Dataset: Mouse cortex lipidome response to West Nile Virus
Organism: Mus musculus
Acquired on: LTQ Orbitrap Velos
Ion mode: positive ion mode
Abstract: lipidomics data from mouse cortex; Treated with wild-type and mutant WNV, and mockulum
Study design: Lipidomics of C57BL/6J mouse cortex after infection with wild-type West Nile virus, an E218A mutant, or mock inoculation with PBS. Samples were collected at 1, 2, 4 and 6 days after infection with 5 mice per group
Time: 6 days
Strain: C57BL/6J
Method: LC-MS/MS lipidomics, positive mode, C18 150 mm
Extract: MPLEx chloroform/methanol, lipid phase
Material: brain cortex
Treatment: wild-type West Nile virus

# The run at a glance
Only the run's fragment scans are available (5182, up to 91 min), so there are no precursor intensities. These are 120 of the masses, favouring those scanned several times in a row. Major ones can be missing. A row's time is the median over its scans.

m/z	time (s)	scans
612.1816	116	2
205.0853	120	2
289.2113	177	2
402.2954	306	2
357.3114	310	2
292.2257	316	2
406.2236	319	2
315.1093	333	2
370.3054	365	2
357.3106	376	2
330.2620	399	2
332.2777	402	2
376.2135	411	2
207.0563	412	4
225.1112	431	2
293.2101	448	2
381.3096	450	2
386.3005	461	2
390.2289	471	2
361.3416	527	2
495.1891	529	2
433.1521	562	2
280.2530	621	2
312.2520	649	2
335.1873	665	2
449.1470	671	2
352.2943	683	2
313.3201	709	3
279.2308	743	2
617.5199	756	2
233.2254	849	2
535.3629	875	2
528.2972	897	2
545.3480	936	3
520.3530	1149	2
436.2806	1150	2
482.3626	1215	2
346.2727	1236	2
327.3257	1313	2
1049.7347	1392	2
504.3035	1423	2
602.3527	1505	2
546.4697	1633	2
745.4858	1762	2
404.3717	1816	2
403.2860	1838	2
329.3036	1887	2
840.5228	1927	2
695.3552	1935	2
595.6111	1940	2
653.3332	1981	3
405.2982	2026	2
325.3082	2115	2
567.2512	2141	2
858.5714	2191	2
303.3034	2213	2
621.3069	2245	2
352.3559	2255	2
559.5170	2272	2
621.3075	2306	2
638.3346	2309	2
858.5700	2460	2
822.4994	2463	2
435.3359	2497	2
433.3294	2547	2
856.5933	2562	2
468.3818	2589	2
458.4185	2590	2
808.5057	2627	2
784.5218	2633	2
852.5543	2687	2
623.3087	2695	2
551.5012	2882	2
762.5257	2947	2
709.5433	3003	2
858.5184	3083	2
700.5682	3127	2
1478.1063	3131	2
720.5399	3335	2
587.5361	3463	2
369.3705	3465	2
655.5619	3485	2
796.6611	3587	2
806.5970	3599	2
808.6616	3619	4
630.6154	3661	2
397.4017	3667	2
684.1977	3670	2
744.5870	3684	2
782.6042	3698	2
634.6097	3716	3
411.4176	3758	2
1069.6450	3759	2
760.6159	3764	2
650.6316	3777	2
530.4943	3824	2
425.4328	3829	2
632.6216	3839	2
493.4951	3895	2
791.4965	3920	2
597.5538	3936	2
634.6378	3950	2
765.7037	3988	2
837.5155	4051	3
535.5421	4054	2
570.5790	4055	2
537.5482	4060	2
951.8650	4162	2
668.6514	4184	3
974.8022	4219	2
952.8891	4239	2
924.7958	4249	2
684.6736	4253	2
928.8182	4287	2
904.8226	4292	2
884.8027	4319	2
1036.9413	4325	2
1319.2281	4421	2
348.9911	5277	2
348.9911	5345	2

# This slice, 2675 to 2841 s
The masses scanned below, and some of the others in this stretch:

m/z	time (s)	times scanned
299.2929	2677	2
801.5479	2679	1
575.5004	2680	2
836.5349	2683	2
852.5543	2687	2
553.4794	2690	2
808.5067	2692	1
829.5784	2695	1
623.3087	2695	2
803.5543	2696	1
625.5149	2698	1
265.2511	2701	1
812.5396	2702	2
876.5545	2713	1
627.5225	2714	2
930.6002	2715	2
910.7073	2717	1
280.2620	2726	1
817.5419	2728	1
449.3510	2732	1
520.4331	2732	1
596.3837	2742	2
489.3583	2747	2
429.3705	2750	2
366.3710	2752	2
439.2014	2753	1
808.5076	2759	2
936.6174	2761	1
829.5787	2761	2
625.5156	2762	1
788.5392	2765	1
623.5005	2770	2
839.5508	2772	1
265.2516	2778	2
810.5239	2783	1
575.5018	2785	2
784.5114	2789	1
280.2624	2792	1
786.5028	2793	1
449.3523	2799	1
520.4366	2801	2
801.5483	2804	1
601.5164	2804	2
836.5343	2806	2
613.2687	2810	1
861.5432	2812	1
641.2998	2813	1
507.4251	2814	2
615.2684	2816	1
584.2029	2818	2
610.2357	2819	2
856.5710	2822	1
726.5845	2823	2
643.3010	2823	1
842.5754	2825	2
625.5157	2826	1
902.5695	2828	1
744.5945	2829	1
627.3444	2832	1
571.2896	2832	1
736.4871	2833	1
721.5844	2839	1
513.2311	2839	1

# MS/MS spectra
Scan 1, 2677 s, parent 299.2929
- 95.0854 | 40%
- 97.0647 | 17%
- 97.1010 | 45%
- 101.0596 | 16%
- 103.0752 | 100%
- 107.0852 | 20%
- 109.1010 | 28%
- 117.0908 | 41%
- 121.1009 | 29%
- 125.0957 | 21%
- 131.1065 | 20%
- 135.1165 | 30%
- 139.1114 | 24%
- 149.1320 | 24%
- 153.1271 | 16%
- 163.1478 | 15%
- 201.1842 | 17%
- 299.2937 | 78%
Ion formula C19H39O2+; adduct and structure open. Estimated probability 1.00. Likely class: Fatty Acyls.
Peak formulas, by exact mass:
- 299.2937 C19H39O2+ precursor
- 201.1842 C12H25O2+
- 163.1478 C12H19+
- 153.1271 C10H17O+
- 149.1320 C11H17+
- 139.1114 C9H15O+
- 135.1165 C10H15+
- 131.1065 C7H15O2+
- 125.0957 C8H13O+
- 121.1009 C9H13+
- 117.0908 C6H13O2+
- 109.1010 C8H13+
- 107.0852 C8H11+
- 103.0752 C5H11O2+
- 101.0596 C5H9O2+
- 97.1010 C7H13+
- 97.0647 C6H9O+
- 95.0854 C7H11+

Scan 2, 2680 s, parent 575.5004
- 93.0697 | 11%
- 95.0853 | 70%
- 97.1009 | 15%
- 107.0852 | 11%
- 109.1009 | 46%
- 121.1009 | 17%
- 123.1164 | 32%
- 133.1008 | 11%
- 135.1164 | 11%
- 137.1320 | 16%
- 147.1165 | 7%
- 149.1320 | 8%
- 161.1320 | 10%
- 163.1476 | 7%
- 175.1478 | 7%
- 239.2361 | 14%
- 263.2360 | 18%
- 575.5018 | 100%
Ion formula C37H67O4+; adduct and structure open. Estimated probability 0.99. Likely class: Glycerolipids.
Peak formulas, by exact mass:
- 575.5018 C37H67O4+ precursor
- 263.2360 C18H31O+
- 239.2361 C16H31O+
- 175.1478 C13H19+
- 163.1476 C12H19+
- 161.1320 C12H17+
- 149.1320 C11H17+
- 147.1165 C11H15+
- 137.1320 C10H17+
- 135.1164 C10H15+
- 133.1008 C10H13+
- 123.1164 C9H15+
- 121.1009 C9H13+
- 109.1009 C8H13+
- 107.0852 C8H11+
- 97.1009 C7H13+
- 95.0853 C7H11+
- 93.0697 C7H9+

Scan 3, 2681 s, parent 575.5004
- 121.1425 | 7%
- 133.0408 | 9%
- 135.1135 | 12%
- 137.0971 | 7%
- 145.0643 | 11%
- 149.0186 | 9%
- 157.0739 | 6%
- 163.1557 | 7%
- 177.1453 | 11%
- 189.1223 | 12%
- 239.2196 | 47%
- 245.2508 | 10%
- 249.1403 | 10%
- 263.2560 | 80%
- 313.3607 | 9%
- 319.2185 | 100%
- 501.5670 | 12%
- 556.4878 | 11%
Ion formula C37H67O4+; adduct and structure open. A better scan would help confirm this.

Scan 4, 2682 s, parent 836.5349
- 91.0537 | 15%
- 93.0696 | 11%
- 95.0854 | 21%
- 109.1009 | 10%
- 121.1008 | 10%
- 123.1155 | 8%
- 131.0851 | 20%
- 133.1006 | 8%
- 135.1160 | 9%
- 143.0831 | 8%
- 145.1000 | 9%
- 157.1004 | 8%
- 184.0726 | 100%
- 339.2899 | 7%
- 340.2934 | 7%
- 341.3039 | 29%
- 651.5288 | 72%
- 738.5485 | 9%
Fragments are those of a phosphatidylserine. Mass fits PS 40:6, C46H78NO10P, as [M+H]+. Only the total of carbons and double bonds is known.
Peak formulas, by exact mass:
- 341.3039 C21H41O3+
- 339.2899 C21H39O3+
- 157.1004 C12H13+
- 145.1000 C11H13+
- 135.1160 C10H15+
- 133.1006 C10H13+
- 131.0851 C10H11+
- 121.1008 C9H13+
- 109.1009 C8H13+
- 95.0854 C7H11+
- 93.0696 C7H9+
- 91.0537 C7H7+

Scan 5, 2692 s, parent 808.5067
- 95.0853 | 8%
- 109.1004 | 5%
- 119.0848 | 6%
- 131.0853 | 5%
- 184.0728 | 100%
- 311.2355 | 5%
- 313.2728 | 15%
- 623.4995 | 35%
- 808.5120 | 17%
[M+H]+ of PS 38:6, C44H74NO10P (rule-based lipid annotation).
Peak formulas, by exact mass:
- 808.5120 C44H75NO10P+ precursor
- 313.2728 C19H37O3+
- 311.2355 C22H31O+
- 131.0853 C10H11+
- 119.0848 C9H11+
- 109.1004 C8H13+
- 95.0853 C7H11+

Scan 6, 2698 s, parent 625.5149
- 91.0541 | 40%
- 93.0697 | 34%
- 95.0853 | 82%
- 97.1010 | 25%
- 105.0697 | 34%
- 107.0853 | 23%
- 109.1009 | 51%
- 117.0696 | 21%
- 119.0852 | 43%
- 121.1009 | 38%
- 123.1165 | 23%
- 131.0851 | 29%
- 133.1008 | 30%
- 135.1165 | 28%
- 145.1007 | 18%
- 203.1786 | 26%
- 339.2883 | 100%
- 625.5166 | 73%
C41H69O4+; most likely C41H70O5 as [M+H-H2O]+. No structure assigned. Estimated probability 0.98. Likely class: Glycerolipids.
Peak formulas, by exact mass:
- 625.5166 C41H69O4+ precursor
- 339.2883 C21H39O3+
- 203.1786 C15H23+
- 145.1007 C11H13+
- 135.1165 C10H15+
- 133.1008 C10H13+
- 131.0851 C10H11+
- 123.1165 C9H15+
- 121.1009 C9H13+
- 119.0852 C9H11+
- 117.0696 C9H9+
- 109.1009 C8H13+
- 107.0853 C8H11+
- 105.0697 C8H9+
- 97.1010 C7H13+
- 95.0853 C7H11+
- 93.0697 C7H9+
- 91.0541 C7H7+

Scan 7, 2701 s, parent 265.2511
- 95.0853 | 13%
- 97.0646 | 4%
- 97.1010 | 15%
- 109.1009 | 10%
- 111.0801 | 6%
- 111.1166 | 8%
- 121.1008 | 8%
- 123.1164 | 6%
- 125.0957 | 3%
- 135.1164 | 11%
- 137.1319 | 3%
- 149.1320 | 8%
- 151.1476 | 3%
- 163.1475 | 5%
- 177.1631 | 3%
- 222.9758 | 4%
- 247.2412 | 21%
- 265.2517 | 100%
Ion formula C18H33O+; adduct and structure open. Estimated probability 1.00. Likely class: Fatty Acyls.
Peak formulas, by exact mass:
- 265.2517 C18H33O+ precursor
- 247.2412 C18H31+
- 177.1631 C13H21+
- 163.1475 C12H19+
- 151.1476 C11H19+
- 149.1320 C11H17+
- 137.1319 C10H17+
- 135.1164 C10H15+
- 125.0957 C8H13O+
- 123.1164 C9H15+
- 121.1008 C9H13+
- 111.1166 C8H15+
- 111.0801 C7H11O+
- 109.1009 C8H13+
- 97.1010 C7H13+
- 97.0646 C6H9O+
- 95.0853 C7H11+

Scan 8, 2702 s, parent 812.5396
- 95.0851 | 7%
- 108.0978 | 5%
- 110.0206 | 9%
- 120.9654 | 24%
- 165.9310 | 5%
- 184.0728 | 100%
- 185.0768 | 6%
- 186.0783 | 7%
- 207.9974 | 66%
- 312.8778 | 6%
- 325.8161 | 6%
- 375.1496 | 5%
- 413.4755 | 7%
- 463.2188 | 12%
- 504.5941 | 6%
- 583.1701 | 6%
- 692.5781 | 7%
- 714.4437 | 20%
Tentative composition C44H79NO10P+. A better scan would help confirm this. Estimated probability 0.70.
Peak formulas, by exact mass:
- 714.4437 C38H67O10P+•
- 692.5781 C42H78NO6+
- 184.0728 C5H15NO4P+
- 95.0851 C7H11+

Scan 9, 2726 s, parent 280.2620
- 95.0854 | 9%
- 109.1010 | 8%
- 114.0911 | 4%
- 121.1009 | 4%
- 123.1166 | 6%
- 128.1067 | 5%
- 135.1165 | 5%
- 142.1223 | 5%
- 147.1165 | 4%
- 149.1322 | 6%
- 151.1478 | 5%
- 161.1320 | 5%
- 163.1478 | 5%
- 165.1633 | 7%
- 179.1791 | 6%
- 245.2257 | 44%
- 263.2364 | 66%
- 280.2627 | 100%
Ion formula C18H34NO+; adduct and structure open. Estimated probability 1.00. Likely class: Fatty Acyls.
Peak formulas, by exact mass:
- 280.2627 C18H34NO+ precursor
- 263.2364 C18H31O+
- 245.2257 C18H29+
- 179.1791 C13H23+
- 165.1633 C12H21+
- 163.1478 C12H19+
- 151.1478 C11H19+
- 149.1322 C11H17+
- 147.1165 C11H15+
- 142.1223 C8H16NO+
- 135.1165 C10H15+
- 128.1067 C7H14NO+
- 123.1166 C9H15+
- 121.1009 C9H13+
- 114.0911 C6H12NO+
- 109.1010 C8H13+
- 95.0854 C7H11+

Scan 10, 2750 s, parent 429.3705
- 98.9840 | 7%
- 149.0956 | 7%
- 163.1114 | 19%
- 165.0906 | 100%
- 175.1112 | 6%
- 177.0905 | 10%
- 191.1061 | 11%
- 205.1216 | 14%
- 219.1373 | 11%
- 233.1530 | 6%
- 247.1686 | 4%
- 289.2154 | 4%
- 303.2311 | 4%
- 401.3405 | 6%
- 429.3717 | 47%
Tentative composition C29H49O2+. Estimated probability 0.84.
Peak formulas, by exact mass:
- 429.3717 C29H49O2+ precursor
- 401.3405 C27H45O2+
- 303.2311 C20H31O2+
- 289.2154 C19H29O2+
- 247.1686 C16H23O2+
- 233.1530 C15H21O2+
- 219.1373 C14H19O2+
- 205.1216 C13H17O2+
- 191.1061 C12H15O2+
- 177.0905 C11H13O2+
- 175.1112 C12H15O+
- 165.0906 C10H13O2+
- 163.1114 C11H15O+
- 149.0956 C10H13O+

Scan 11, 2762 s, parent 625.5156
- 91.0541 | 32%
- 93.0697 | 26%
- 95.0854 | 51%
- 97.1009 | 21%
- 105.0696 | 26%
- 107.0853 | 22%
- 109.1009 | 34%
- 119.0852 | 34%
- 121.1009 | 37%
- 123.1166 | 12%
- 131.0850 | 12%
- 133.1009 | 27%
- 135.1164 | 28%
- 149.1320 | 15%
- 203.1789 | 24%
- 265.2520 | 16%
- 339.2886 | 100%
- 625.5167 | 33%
C41H69O4+; most likely C41H70O5 as [M+H-H2O]+. No structure assigned. Estimated probability 0.98. Likely class: Glycerolipids.
Peak formulas, by exact mass:
- 625.5167 C41H69O4+ precursor
- 339.2886 C21H39O3+
- 265.2520 C18H33O+
- 203.1789 C15H23+
- 149.1320 C11H17+
- 135.1164 C10H15+
- 133.1009 C10H13+
- 131.0850 C10H11+
- 123.1166 C9H15+
- 121.1009 C9H13+
- 119.0852 C9H11+
- 109.1009 C8H13+
- 107.0853 C8H11+
- 105.0696 C8H9+
- 97.1009 C7H13+
- 95.0854 C7H11+
- 93.0697 C7H9+
- 91.0541 C7H7+

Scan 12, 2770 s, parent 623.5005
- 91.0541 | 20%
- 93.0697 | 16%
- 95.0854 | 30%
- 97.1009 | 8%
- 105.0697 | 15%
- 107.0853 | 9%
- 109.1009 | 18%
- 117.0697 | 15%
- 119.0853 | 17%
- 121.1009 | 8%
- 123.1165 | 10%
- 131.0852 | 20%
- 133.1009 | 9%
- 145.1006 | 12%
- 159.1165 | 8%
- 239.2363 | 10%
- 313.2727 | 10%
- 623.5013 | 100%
C41H67O4+; most likely C41H68O5 as [M+H-H2O]+. No structure assigned. Estimated probability 0.96. Likely class: Glycerolipids.
Peak formulas, by exact mass:
- 623.5013 C41H67O4+ precursor
- 313.2727 C19H37O3+
- 239.2363 C16H31O+
- 159.1165 C12H15+
- 145.1006 C11H13+
- 133.1009 C10H13+
- 131.0852 C10H11+
- 123.1165 C9H15+
- 121.1009 C9H13+
- 119.0853 C9H11+
- 117.0697 C9H9+
- 109.1009 C8H13+
- 107.0853 C8H11+
- 105.0697 C8H9+
- 97.1009 C7H13+
- 95.0854 C7H11+
- 93.0697 C7H9+
- 91.0541 C7H7+

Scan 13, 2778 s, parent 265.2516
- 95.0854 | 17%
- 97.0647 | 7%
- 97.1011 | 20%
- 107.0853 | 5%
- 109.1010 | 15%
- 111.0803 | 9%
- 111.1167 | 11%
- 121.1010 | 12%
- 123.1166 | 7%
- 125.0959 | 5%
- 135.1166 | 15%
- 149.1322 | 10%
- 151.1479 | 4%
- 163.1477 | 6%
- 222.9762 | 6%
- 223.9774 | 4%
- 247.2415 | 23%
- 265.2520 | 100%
Ion formula C18H33O+; adduct and structure open. Estimated probability 1.00. Likely class: Fatty Acyls.
Peak formulas, by exact mass:
- 265.2520 C18H33O+ precursor
- 247.2415 C18H31+
- 163.1477 C12H19+
- 151.1479 C11H19+
- 149.1322 C11H17+
- 135.1166 C10H15+
- 125.0959 C8H13O+
- 123.1166 C9H15+
- 121.1010 C9H13+
- 111.1167 C8H15+
- 111.0803 C7H11O+
- 109.1010 C8H13+
- 107.0853 C8H11+
- 97.1011 C7H13+
- 97.0647 C6H9O+
- 95.0854 C7H11+

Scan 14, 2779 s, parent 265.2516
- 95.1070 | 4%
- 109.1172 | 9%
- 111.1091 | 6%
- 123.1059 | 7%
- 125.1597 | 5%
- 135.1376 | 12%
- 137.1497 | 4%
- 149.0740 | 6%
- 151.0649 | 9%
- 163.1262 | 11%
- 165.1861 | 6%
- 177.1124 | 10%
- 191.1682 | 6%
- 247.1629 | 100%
Ion formula C18H33O+; adduct and structure open. A better scan would help confirm this. Much of the strong signal is not assigned to this ion.

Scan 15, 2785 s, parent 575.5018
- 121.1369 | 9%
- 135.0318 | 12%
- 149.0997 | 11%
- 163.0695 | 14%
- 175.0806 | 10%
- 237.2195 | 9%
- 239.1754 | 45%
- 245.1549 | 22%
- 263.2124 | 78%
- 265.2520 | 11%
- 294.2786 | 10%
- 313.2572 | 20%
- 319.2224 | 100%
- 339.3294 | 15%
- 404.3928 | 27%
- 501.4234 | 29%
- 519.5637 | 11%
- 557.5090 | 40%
Ion formula C37H67O4+; adduct and structure open. A better scan would help confirm this.

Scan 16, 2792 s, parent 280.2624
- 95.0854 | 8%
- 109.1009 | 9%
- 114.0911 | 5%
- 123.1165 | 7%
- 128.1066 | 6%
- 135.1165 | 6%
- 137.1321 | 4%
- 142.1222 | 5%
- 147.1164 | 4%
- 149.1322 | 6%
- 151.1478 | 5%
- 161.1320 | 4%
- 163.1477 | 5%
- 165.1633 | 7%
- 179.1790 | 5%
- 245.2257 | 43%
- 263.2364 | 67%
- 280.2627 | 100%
Ion formula C18H34NO+; adduct and structure open. Estimated probability 1.00. Likely class: Fatty Acyls.
Peak formulas, by exact mass:
- 280.2627 C18H34NO+ precursor
- 263.2364 C18H31O+
- 245.2257 C18H29+
- 179.1790 C13H23+
- 165.1633 C12H21+
- 163.1477 C12H19+
- 151.1478 C11H19+
- 149.1322 C11H17+
- 147.1164 C11H15+
- 142.1222 C8H16NO+
- 137.1321 C10H17+
- 135.1165 C10H15+
- 128.1066 C7H14NO+
- 123.1165 C9H15+
- 114.0911 C6H12NO+
- 109.1009 C8H13+
- 95.0854 C7H11+

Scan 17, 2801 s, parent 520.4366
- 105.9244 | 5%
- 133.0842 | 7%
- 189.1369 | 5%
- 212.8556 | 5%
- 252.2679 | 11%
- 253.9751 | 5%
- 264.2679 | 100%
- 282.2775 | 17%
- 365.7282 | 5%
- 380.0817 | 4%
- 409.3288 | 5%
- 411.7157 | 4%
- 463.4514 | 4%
Ranked ion formulas (unconfirmed): C29H62NO4S+, score 0.40.

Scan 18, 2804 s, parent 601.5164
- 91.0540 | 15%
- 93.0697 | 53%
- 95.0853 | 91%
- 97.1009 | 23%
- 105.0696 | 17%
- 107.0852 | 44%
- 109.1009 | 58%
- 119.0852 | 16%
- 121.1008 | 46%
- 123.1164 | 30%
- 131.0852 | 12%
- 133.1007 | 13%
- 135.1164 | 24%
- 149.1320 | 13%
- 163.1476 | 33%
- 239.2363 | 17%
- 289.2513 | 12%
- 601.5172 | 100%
C39H69O4+; most likely C39H70O5 as [M+H-H2O]+. No structure assigned. Estimated probability 0.96. Likely class: Glycerolipids.
Peak formulas, by exact mass:
- 601.5172 C39H69O4+ precursor
- 289.2513 C20H33O+
- 239.2363 C16H31O+
- 163.1476 C12H19+
- 149.1320 C11H17+
- 135.1164 C10H15+
- 133.1007 C10H13+
- 131.0852 C10H11+
- 123.1164 C9H15+
- 121.1008 C9H13+
- 119.0852 C9H11+
- 109.1009 C8H13+
- 107.0852 C8H11+
- 105.0696 C8H9+
- 97.1009 C7H13+
- 95.0853 C7H11+
- 93.0697 C7H9+
- 91.0540 C7H7+

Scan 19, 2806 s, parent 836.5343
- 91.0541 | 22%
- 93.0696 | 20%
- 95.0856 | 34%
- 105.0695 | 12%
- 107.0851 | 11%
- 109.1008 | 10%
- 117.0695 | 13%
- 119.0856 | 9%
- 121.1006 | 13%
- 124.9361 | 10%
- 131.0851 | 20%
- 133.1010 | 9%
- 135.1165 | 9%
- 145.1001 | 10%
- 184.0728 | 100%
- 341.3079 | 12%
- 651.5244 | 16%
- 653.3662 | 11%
C46H79NO10P+; most likely C46H78NO10P as [M+H]+. No structure assigned. Estimated probability 0.92. Likely class: Glycerophospholipids.
Peak formulas, by exact mass:
- 653.3662 C34H56NO9P+•
- 341.3079 C24H39N+•
- 184.0728 C5H15NO4P+
- 145.1001 C11H13+
- 135.1165 C10H15+
- 133.1010 C10H13+
- 131.0851 C10H11+
- 121.1006 C9H13+
- 119.0856 C9H11+
- 117.0695 C9H9+
- 109.1008 C8H13+
- 107.0851 C8H11+
- 105.0695 C8H9+
- 95.0856 C7H11+
- 93.0696 C7H9+
- 91.0541 C7H7+

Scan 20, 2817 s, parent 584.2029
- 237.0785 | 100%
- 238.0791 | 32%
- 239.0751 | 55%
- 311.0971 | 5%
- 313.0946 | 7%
Ranked ion formulas (unconfirmed): C29H34N3O8S+, score 0.16.

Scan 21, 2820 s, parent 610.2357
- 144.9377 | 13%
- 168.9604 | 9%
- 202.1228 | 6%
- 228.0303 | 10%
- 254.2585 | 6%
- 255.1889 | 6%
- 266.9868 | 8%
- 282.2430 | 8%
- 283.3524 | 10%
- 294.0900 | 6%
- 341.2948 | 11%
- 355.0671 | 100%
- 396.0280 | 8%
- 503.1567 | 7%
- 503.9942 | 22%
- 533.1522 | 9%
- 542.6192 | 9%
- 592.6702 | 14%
Likely siloxane background ion. A better scan would help confirm this. Estimated probability 0.93.

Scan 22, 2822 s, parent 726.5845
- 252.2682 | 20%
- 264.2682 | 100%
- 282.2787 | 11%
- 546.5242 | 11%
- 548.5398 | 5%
[M+H]+ of HexCer 18:1;O2/18:1, C42H79NO8 (rule-based lipid annotation).
Peak formulas, by exact mass:
- 548.5398 C36H70NO2+
- 546.5242 C36H68NO2+
- 282.2787 C18H36NO+
- 264.2682 C18H34N+
- 252.2682 C17H34N+

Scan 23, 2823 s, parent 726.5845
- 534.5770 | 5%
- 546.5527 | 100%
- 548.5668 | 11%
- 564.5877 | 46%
Ion formula C42H80NO8+; adduct and structure open. A better scan would help confirm this. Much of the strong signal is not assigned to this ion.

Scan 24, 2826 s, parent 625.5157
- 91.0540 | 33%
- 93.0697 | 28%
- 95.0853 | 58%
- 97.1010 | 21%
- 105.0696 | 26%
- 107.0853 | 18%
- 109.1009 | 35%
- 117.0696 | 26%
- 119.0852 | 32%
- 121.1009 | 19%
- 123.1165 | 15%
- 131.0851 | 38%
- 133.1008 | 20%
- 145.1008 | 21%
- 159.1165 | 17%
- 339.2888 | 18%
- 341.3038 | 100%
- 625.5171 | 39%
C41H69O4+; most likely C41H70O5 as [M+H-H2O]+. No structure assigned. Estimated probability 0.95. Likely class: Glycerolipids.
Peak formulas, by exact mass:
- 625.5171 C41H69O4+ precursor
- 341.3038 C21H41O3+
- 339.2888 C21H39O3+
- 159.1165 C12H15+
- 145.1008 C11H13+
- 133.1008 C10H13+
- 131.0851 C10H11+
- 123.1165 C9H15+
- 121.1009 C9H13+
- 119.0852 C9H11+
- 117.0696 C9H9+
- 109.1009 C8H13+
- 107.0853 C8H11+
- 105.0696 C8H9+
- 97.1010 C7H13+
- 95.0853 C7H11+
- 93.0697 C7H9+
- 91.0540 C7H7+

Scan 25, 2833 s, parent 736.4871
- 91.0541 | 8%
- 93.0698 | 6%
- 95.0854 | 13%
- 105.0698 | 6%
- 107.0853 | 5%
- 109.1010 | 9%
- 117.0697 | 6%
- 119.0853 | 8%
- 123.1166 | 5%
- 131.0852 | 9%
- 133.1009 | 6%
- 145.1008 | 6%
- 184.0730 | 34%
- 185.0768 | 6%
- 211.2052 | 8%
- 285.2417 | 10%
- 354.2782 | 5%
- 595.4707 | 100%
Ion formula C41H71NO8P+; adduct and structure open. Estimated probability 1.00. Likely class: Glycerophospholipids.
Peak formulas, by exact mass:
- 595.4707 C39H63O4+
- 354.2782 C24H36NO+
- 285.2417 C17H33O3+
- 211.2052 C14H27O+
- 184.0730 C5H15NO4P+
- 145.1008 C11H13+
- 133.1009 C10H13+
- 131.0852 C10H11+
- 123.1166 C9H15+
- 119.0853 C9H11+
- 117.0697 C9H9+
- 109.1010 C8H13+
- 107.0853 C8H11+
- 105.0698 C8H9+
- 95.0854 C7H11+
- 93.0698 C7H9+
- 91.0541 C7H7+

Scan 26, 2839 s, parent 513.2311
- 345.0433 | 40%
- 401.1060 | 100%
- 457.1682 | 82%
Ranked ion formulas (unconfirmed): C25H37O11+, score 0.84. Top candidate: [M+H]+ of C25H36O11. Under C25H37O11+: fragment formulas: 457.1682 C21H29O11+, 401.1060 C17H21O11+, 345.0433 C13H13O11+. Mass differences fit C4H8 to 457.1682.

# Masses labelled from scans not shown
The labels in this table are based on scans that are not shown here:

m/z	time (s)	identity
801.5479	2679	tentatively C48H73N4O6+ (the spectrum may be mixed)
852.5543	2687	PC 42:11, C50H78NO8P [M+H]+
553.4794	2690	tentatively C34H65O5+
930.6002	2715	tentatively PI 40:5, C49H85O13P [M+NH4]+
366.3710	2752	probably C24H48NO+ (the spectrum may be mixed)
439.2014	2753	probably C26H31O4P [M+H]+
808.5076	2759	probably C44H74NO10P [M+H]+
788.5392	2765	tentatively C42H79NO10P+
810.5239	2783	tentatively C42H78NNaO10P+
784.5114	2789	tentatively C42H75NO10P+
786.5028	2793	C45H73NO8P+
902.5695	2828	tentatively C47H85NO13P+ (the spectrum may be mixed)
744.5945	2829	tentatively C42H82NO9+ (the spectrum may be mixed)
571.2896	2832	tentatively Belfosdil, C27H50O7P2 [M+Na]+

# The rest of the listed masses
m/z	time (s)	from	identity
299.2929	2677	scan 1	C19H39O2+
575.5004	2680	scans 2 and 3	C37H67O4+
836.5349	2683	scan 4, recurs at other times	PS 40:6, C46H78NO10P [M+H]+ (perhaps background, or a peak's tail)
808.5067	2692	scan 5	PS 38:6, C44H74NO10P [M+H]+
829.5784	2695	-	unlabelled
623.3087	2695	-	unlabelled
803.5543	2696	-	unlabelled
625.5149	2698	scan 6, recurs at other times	probably C41H70O5 [M+H-H2O]+ (perhaps background, or a peak's tail)
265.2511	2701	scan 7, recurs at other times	C18H33O+ (perhaps background, or a peak's tail)
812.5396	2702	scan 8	tentatively C44H79NO10P+
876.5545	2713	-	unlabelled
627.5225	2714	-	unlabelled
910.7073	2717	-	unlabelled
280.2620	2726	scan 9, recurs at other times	C18H34NO+ (perhaps background, or a peak's tail)
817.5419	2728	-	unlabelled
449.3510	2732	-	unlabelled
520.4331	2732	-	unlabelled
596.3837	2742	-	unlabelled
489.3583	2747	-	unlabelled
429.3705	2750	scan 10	tentatively C29H49O2+
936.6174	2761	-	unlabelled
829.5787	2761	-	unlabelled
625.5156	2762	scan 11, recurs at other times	probably C41H70O5 [M+H-H2O]+ (perhaps background, or a peak's tail)
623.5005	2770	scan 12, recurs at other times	probably C41H68O5 [M+H-H2O]+ (perhaps background, or a peak's tail)
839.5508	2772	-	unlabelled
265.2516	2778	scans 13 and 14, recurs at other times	C18H33O+ (perhaps background, or a peak's tail)
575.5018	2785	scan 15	probably C37H67O4+
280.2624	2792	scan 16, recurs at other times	C18H34NO+ (perhaps background, or a peak's tail)
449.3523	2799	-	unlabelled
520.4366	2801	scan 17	unlabelled
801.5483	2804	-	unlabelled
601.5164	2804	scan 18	probably C39H70O5 [M+H-H2O]+
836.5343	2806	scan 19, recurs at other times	probably C46H78NO10P [M+H]+ (perhaps background, or a peak's tail)
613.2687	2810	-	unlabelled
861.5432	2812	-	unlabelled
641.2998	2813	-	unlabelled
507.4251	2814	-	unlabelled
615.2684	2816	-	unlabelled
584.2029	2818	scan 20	unlabelled
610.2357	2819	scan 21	probably a siloxane background ion
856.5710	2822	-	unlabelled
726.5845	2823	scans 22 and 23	HexCer 18:1;O2/18:1, C42H79NO8 [M+H]+
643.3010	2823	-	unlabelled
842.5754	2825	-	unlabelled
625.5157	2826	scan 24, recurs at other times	probably C41H70O5 [M+H-H2O]+ (perhaps background, or a peak's tail)
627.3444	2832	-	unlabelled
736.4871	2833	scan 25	C41H71NO8P+
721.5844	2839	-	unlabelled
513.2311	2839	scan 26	unlabelled